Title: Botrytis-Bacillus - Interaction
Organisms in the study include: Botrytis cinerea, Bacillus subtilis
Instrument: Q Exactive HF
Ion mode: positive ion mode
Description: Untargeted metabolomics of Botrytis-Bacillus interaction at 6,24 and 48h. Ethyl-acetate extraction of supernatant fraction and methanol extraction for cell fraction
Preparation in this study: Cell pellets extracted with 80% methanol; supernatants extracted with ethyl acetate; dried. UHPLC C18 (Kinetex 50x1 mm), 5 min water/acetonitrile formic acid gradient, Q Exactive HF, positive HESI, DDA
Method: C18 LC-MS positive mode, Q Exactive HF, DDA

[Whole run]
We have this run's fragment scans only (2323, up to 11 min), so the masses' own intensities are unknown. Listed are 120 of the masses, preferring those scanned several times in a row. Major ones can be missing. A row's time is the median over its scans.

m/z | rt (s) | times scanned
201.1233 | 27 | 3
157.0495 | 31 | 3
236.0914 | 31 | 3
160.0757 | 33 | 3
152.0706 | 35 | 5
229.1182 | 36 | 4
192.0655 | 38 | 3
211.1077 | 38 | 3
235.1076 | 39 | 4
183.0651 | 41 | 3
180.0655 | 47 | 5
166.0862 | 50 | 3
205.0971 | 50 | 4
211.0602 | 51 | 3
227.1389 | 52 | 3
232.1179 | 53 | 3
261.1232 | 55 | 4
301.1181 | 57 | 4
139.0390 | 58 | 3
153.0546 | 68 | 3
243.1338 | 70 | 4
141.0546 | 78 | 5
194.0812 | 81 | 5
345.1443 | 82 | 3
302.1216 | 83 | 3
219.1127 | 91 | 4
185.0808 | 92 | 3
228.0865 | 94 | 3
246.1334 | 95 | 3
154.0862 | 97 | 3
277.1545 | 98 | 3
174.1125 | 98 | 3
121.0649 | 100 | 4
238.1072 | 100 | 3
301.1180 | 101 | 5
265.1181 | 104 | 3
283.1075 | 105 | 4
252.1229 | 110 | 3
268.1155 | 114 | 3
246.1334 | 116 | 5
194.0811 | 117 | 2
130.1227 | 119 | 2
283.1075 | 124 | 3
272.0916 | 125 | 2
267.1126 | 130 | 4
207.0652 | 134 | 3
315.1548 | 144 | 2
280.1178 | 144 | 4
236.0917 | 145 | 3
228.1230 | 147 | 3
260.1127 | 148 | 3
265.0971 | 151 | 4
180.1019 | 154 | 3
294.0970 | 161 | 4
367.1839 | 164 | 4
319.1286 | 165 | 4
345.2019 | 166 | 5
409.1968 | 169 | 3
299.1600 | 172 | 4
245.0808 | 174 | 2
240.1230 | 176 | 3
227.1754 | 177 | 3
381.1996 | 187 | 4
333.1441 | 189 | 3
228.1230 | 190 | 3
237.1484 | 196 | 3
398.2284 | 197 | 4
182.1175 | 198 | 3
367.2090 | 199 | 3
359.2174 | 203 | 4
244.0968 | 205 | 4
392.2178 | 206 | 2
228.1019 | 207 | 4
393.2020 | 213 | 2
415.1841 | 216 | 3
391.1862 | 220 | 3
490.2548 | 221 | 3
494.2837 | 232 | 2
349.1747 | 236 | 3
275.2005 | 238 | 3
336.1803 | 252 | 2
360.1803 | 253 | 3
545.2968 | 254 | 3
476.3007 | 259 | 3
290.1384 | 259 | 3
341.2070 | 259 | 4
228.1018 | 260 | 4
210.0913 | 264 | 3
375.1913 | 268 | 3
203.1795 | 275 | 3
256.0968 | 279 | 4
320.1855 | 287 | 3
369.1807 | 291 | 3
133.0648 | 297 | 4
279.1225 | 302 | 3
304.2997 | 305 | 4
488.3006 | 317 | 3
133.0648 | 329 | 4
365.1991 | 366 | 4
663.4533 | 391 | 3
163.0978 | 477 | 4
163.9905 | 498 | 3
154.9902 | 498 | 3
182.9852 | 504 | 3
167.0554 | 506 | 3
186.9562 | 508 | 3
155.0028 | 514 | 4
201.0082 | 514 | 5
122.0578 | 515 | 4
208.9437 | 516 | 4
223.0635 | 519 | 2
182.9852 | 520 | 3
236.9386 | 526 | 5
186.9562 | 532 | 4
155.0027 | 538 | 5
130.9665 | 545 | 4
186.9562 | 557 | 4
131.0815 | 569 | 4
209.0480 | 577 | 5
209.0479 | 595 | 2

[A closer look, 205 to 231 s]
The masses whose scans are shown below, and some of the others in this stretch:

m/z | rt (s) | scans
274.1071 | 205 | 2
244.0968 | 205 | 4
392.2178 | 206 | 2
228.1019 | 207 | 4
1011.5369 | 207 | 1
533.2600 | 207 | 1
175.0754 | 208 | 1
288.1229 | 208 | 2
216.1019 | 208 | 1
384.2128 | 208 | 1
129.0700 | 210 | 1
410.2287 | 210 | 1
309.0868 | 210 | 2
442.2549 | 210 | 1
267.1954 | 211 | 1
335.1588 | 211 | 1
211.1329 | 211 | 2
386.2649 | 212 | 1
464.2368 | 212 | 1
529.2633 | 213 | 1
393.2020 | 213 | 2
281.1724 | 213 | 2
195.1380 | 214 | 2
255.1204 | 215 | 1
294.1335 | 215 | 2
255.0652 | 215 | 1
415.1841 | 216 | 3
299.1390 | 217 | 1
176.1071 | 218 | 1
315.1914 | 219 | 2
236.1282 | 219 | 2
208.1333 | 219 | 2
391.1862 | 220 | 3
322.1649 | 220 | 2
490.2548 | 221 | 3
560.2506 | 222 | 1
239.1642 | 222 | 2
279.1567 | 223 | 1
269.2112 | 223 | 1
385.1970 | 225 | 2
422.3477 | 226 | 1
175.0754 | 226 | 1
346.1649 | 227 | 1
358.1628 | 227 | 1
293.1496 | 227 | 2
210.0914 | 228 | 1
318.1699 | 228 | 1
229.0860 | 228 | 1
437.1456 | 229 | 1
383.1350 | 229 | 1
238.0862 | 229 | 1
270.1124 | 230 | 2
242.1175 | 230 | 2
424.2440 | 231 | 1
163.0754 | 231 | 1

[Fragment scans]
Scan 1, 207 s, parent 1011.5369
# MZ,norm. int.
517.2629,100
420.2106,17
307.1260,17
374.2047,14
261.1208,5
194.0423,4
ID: Ion C48H76N8NaO14+, likely [2M+Na]+ of C24H38N4O7; structure open. This ion alone may not settle the call. (p = 0.88)

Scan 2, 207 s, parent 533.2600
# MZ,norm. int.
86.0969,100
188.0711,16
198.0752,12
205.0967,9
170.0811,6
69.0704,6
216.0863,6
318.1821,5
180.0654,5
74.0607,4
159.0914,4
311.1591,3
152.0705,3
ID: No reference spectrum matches. No formula scored well. By mass alone: 170.0811 C8H12NO3+, 86.0969 C5H12N+, 69.0704 C5H9+.

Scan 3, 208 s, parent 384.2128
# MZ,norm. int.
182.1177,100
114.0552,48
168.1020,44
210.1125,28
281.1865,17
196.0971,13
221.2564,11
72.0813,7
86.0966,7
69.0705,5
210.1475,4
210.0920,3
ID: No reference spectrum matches. Candidate ion formulas, none certain: C18H30N3O6+ 0.82. If right, neutral C18H29N3O6, [M+H]+. Assuming C18H30N3O6+: fragments: 281.1865 C15H25N2O3+, 210.1125 C11H16NO3+, 196.0971 C10H14NO3+, 182.1177 C10H16NO2+, 168.1020 C9H14NO2+, 114.0552 C5H8NO2+, 86.0966 C5H12N+, 72.0813 C4H10N+, 69.0705 C5H9+.

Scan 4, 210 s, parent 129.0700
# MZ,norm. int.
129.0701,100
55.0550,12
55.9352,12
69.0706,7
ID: Best ion formula, uncertain: C10H9+.

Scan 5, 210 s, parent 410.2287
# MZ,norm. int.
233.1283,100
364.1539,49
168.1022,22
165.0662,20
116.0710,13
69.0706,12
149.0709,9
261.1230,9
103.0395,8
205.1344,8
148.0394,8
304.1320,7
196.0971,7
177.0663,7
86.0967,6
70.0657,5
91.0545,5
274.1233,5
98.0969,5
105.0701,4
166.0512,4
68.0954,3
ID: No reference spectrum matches. No formula scored well. By mass alone: 168.1022 C9H14NO2+, 149.0709 C8H9N2O+, 116.0710 C5H10NO2+, 103.0395 C4H7O3+, 91.0545 C7H7+, 86.0967 C5H12N+, 70.0657 C4H8N+.

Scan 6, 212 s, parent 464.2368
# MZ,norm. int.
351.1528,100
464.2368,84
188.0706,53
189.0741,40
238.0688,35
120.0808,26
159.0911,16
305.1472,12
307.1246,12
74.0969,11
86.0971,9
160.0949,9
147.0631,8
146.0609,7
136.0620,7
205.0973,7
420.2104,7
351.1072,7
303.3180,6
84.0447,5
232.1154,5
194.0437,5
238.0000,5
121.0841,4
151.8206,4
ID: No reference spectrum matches. No formula scored well. By mass alone: 136.0620 C5H6N5+, 120.0808 C8H10N+, 84.0447 C4H6NO+, 74.0969 C4H12N+.

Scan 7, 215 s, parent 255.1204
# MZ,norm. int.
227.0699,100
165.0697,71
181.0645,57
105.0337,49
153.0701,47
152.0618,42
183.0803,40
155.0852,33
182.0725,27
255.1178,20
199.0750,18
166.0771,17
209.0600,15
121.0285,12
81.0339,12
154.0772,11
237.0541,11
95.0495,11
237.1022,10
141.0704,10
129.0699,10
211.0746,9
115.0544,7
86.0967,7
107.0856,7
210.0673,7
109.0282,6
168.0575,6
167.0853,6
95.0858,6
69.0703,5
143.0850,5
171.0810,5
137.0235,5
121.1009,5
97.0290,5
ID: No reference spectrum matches. No formula scored well. By mass alone: 141.0704 C11H9+, 129.0699 C10H9+, 115.0544 C9H7+, 95.0858 C7H11+, 86.0967 C5H12N+, 69.0703 C5H9+.

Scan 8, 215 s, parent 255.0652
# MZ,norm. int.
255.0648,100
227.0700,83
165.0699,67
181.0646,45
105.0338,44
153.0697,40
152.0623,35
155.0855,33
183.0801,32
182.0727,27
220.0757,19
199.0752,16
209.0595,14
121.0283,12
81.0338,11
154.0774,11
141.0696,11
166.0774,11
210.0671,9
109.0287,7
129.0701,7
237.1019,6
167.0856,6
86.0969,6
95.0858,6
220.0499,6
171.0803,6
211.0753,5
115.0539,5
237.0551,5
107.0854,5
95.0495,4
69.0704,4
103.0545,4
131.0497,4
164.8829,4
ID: Ion C15H11O4+, likely [M+H]+ of C15H10O4; structure open. (p = 0.82).
Peak formulas, by exact mass:
  m/z 81.0338 C5H5O+
  m/z 103.0545 C8H7+
  m/z 105.0338 C7H5O+
  m/z 109.0287 C6H5O2+
  m/z 115.0539 C9H7+
  m/z 121.0283 C7H5O2+
  m/z 131.0497 C9H7O+
  m/z 141.0696 C11H9+
  m/z 152.0623 C12H8+•
  m/z 153.0697 C12H9+
  m/z 154.0774 C12H10+•
  m/z 155.0855 C12H11+
  m/z 165.0699 C13H9+
  m/z 166.0774 C13H10+•
  m/z 167.0856 C13H11+
  m/z 171.0803 C12H11O+
  m/z 181.0646 C13H9O+
  m/z 182.0727 C13H10O+•
  m/z 183.0801 C13H11O+
  m/z 199.0752 C13H11O2+
  m/z 209.0595 C14H9O2+
  m/z 210.0671 C14H10O2+•
  m/z 211.0753 C14H11O2+
  m/z 227.0700 C14H11O3+
  m/z 237.0551 C15H9O3+
  m/z 255.0648 precursor

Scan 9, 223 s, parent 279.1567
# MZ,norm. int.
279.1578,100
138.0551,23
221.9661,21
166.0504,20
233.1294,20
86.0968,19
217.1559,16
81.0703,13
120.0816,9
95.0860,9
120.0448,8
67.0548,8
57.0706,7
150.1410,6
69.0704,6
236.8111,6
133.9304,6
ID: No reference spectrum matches. No formula scored well. By mass alone: 95.0860 C7H11+, 86.0968 C5H12N+, 81.0703 C6H9+, 69.0704 C5H9+, 67.0548 C5H7+.

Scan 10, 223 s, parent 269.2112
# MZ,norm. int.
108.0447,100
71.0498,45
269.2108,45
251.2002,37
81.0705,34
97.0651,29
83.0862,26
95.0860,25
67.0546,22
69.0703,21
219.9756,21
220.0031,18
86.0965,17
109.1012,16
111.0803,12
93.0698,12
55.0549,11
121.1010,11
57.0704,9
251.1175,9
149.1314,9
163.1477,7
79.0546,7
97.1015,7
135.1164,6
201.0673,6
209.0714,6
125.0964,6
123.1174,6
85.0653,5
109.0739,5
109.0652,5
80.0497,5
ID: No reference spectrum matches. No formula scored well. Neutral losses: H2O to 251.2002. By mass alone: 125.0964 C8H13O+, 123.1174 C9H15+, 121.1010 C9H13+, 111.0803 C7H11O+, 109.1012 C8H13+, 97.1015 C7H13+, 97.0651 C6H9O+, 95.0860 C7H11+, 93.0698 C7H9+, 85.0653 C5H9O+, 81.0705 C6H9+, 79.0546 C6H7+, 69.0703 C5H9+, 67.0546 C5H7+, 57.0704 C4H9+.

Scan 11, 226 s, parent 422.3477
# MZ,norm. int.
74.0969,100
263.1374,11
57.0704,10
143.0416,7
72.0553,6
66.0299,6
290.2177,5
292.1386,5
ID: Best ion formula, uncertain: C22H48NO6+. (p = 0.74).
Peak formulas, by exact mass:
  m/z 57.0704 C4H9+
  m/z 74.0969 C4H12N+

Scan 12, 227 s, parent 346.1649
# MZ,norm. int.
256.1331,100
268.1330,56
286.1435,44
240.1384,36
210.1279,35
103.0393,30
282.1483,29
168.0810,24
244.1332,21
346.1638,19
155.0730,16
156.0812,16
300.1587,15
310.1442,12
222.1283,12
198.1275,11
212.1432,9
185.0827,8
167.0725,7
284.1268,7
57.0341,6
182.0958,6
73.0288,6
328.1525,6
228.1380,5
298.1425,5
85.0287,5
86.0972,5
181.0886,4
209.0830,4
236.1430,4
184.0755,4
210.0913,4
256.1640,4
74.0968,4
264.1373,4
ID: Ion C19H24NO5+, likely [M+H]+ of C19H23NO5; structure open. (p = 0.91).
Peak formulas, by exact mass:
  m/z 57.0341 C3H5O+
  m/z 73.0288 C3H5O2+
  m/z 85.0287 C4H5O2+
  m/z 86.0972 C5H12N+
  m/z 103.0393 C4H7O3+
  m/z 155.0730 C11H9N+•
  m/z 156.0812 C11H10N+
  m/z 168.0810 C12H10N+
  m/z 182.0958 C13H12N+
  m/z 184.0755 C12H10NO+
  m/z 198.1275 C14H16N+
  m/z 210.0913 C14H12NO+
  m/z 210.1279 C15H16N+
  m/z 212.1432 C15H18N+
  m/z 222.1283 C16H16N+
  m/z 228.1380 C15H18NO+
  m/z 236.1430 C17H18N+
  m/z 240.1384 C16H18NO+
  m/z 244.1332 C15H18NO2+
  m/z 256.1331 C16H18NO2+
  m/z 268.1330 C17H18NO2+
  m/z 286.1435 C17H20NO3+
  m/z 310.1442 C19H20NO3+
  m/z 346.1638 precursor

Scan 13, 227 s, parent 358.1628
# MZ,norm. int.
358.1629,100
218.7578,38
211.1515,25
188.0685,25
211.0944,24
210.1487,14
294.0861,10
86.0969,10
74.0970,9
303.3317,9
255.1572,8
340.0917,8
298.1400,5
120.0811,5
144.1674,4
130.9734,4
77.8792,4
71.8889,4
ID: Ion C18H25NNaO5+, likely [M+Na]+ of C18H25NO5; structure open. (p = 0.93). Likely class: Carboxylic acids and derivatives. This ion alone may not settle the call.
Peak formulas, by exact mass:
  m/z 74.0970 C4H12N+
  m/z 86.0969 C5H12N+
  m/z 120.0811 C8H10N+
  m/z 188.0685 C9H11NNaO2+
  m/z 210.1487 C12H20NO2+
  m/z 211.0944 C9H16NaO4+
  m/z 358.1629 precursor

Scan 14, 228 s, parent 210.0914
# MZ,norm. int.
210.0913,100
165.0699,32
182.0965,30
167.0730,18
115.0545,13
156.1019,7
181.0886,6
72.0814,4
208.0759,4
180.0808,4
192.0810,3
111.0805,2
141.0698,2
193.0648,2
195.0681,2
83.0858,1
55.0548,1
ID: The ion is C14H12NO+. (p = 1.00).
Peak formulas, by exact mass:
  m/z 115.0545 C9H7+
  m/z 141.0698 C11H9+
  m/z 165.0699 C13H9+
  m/z 167.0730 C12H9N+•
  m/z 180.0808 C13H10N+
  m/z 181.0886 C13H11N+•
  m/z 182.0965 C13H12N+
  m/z 192.0810 C14H10N+
  m/z 193.0648 C14H9O+
  m/z 210.0913 precursor

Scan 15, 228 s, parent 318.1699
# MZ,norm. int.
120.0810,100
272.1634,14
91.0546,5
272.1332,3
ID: The ion is C18H24NO4+. (p = 1.00). Likely class: Carboxylic acids and derivatives.
Peak formulas, by exact mass:
  m/z 91.0546 C7H7+
  m/z 120.0810 C8H10N+

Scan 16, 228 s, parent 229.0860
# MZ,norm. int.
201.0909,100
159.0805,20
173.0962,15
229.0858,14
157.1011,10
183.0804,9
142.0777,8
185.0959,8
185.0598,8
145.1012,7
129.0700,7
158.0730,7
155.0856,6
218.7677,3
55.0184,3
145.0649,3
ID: The ion is C14H13O3+. (p = 1.00).
Chance of each structure:
  0.27 trioxsalen, Cc1cc2cc3c(C)cc(=O)oc3c(C)c2o1 as [M+H]+
  0.08 CC12CCCC(C=O)=C1C(=O)OC2c1ccoc1 as [M+H-H2O]+
  0.06 Cc1c2c(cc3c1C(=O)C(C)(O)C3)COC(=O)C2 as [M+H-H2O]+
  0.04 Cc1c2c(cc3c1C(=O)C(C)(O)C3)C(=O)OCC2 as [M+H-H2O]+
  0.55 none of these
Peak formulas, by exact mass:
  m/z 129.0700 C10H9+
  m/z 145.1012 C11H13+
  m/z 155.0856 C12H11+
  m/z 157.1011 C12H13+
  m/z 159.0805 C11H11O+
  m/z 173.0962 C12H13O+
  m/z 183.0804 C13H11O+
  m/z 185.0598 C12H9O2+
  m/z 185.0959 C13H13O+
  m/z 201.0909 C13H13O2+
  m/z 229.0858 precursor

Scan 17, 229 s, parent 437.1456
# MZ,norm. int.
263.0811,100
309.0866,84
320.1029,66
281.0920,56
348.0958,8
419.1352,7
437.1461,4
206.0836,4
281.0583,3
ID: Ion C22H21N4O6+, likely [M+H]+ of C22H20N4O6; structure open. (p = 0.94).
Peak formulas, by exact mass:
  m/z 263.0811 C16H11N2O2+
  m/z 281.0920 C16H13N2O3+
  m/z 309.0866 C17H13N2O4+
  m/z 320.1029 C18H14N3O3+
  m/z 419.1352 C22H19N4O5+
  m/z 437.1461 precursor

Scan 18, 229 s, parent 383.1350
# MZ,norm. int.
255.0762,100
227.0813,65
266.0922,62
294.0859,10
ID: Best ion formula, uncertain: C19H19N4O5+. This ion alone may not settle the call. (p = 0.61).
Peak formulas, by exact mass:
  m/z 227.0813 C13H11N2O2+
  m/z 255.0762 C14H11N2O3+
  m/z 266.0922 C15H12N3O2+

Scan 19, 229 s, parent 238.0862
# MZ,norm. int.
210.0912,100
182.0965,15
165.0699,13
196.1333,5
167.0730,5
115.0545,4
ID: The ion is C15H12NO2+. (p = 1.00).
Peak formulas, by exact mass:
  m/z 165.0699 C13H9+
  m/z 182.0965 C13H12N+
  m/z 210.0912 C14H12NO+

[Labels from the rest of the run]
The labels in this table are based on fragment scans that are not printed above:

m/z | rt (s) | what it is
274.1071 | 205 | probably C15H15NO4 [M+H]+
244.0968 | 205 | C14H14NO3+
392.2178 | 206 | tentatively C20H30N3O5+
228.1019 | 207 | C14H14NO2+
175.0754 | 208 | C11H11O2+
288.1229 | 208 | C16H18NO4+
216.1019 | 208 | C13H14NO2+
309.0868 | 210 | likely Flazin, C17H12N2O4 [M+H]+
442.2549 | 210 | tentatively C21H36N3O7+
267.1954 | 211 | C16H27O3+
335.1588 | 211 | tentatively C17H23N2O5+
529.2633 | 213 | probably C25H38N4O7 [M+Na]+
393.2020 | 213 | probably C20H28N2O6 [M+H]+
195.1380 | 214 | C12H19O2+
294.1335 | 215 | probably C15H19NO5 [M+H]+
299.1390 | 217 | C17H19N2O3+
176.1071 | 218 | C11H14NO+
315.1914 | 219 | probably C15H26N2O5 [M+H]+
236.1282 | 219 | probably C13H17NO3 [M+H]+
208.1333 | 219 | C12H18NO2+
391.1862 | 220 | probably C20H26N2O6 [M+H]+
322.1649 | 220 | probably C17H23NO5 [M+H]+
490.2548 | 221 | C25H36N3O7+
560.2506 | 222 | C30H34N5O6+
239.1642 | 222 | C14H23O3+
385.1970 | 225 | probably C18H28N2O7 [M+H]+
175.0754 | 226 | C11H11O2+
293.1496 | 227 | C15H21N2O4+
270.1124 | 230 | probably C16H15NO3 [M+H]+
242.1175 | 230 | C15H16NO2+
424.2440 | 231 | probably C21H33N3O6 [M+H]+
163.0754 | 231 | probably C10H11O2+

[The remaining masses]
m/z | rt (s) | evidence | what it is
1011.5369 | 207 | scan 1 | probably C24H38N4O7 [2M+Na]+
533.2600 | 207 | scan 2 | unassigned
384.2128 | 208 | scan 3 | unassigned
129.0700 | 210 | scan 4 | tentatively C10H9+
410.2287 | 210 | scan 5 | unassigned
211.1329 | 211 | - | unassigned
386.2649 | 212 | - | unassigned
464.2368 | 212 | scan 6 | unassigned
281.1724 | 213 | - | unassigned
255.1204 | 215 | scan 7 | unassigned
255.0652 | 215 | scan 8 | probably C15H10O4 [M+H]+
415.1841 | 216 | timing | probably [M+Na]+ of the molecule that gives 393.2020 (C20H28N2O6)
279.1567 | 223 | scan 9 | unassigned
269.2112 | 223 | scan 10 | unassigned
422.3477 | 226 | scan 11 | tentatively C22H48NO6+
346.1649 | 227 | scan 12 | probably C19H23NO5 [M+H]+
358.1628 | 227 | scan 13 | probably C18H25NO5 [M+Na]+
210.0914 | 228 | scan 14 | C14H12NO+
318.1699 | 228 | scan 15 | C18H24NO4+
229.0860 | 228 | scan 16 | C14H13O3+
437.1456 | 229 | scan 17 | probably C22H20N4O6 [M+H]+
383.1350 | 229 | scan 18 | tentatively C19H19N4O5+
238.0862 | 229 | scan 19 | C15H12NO2+

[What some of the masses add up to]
- At 213 s, 2 masses probably come from one molecule, C20H28N2O6: 393.2020 [M+H]+ and 415.1841 [M+Na]+.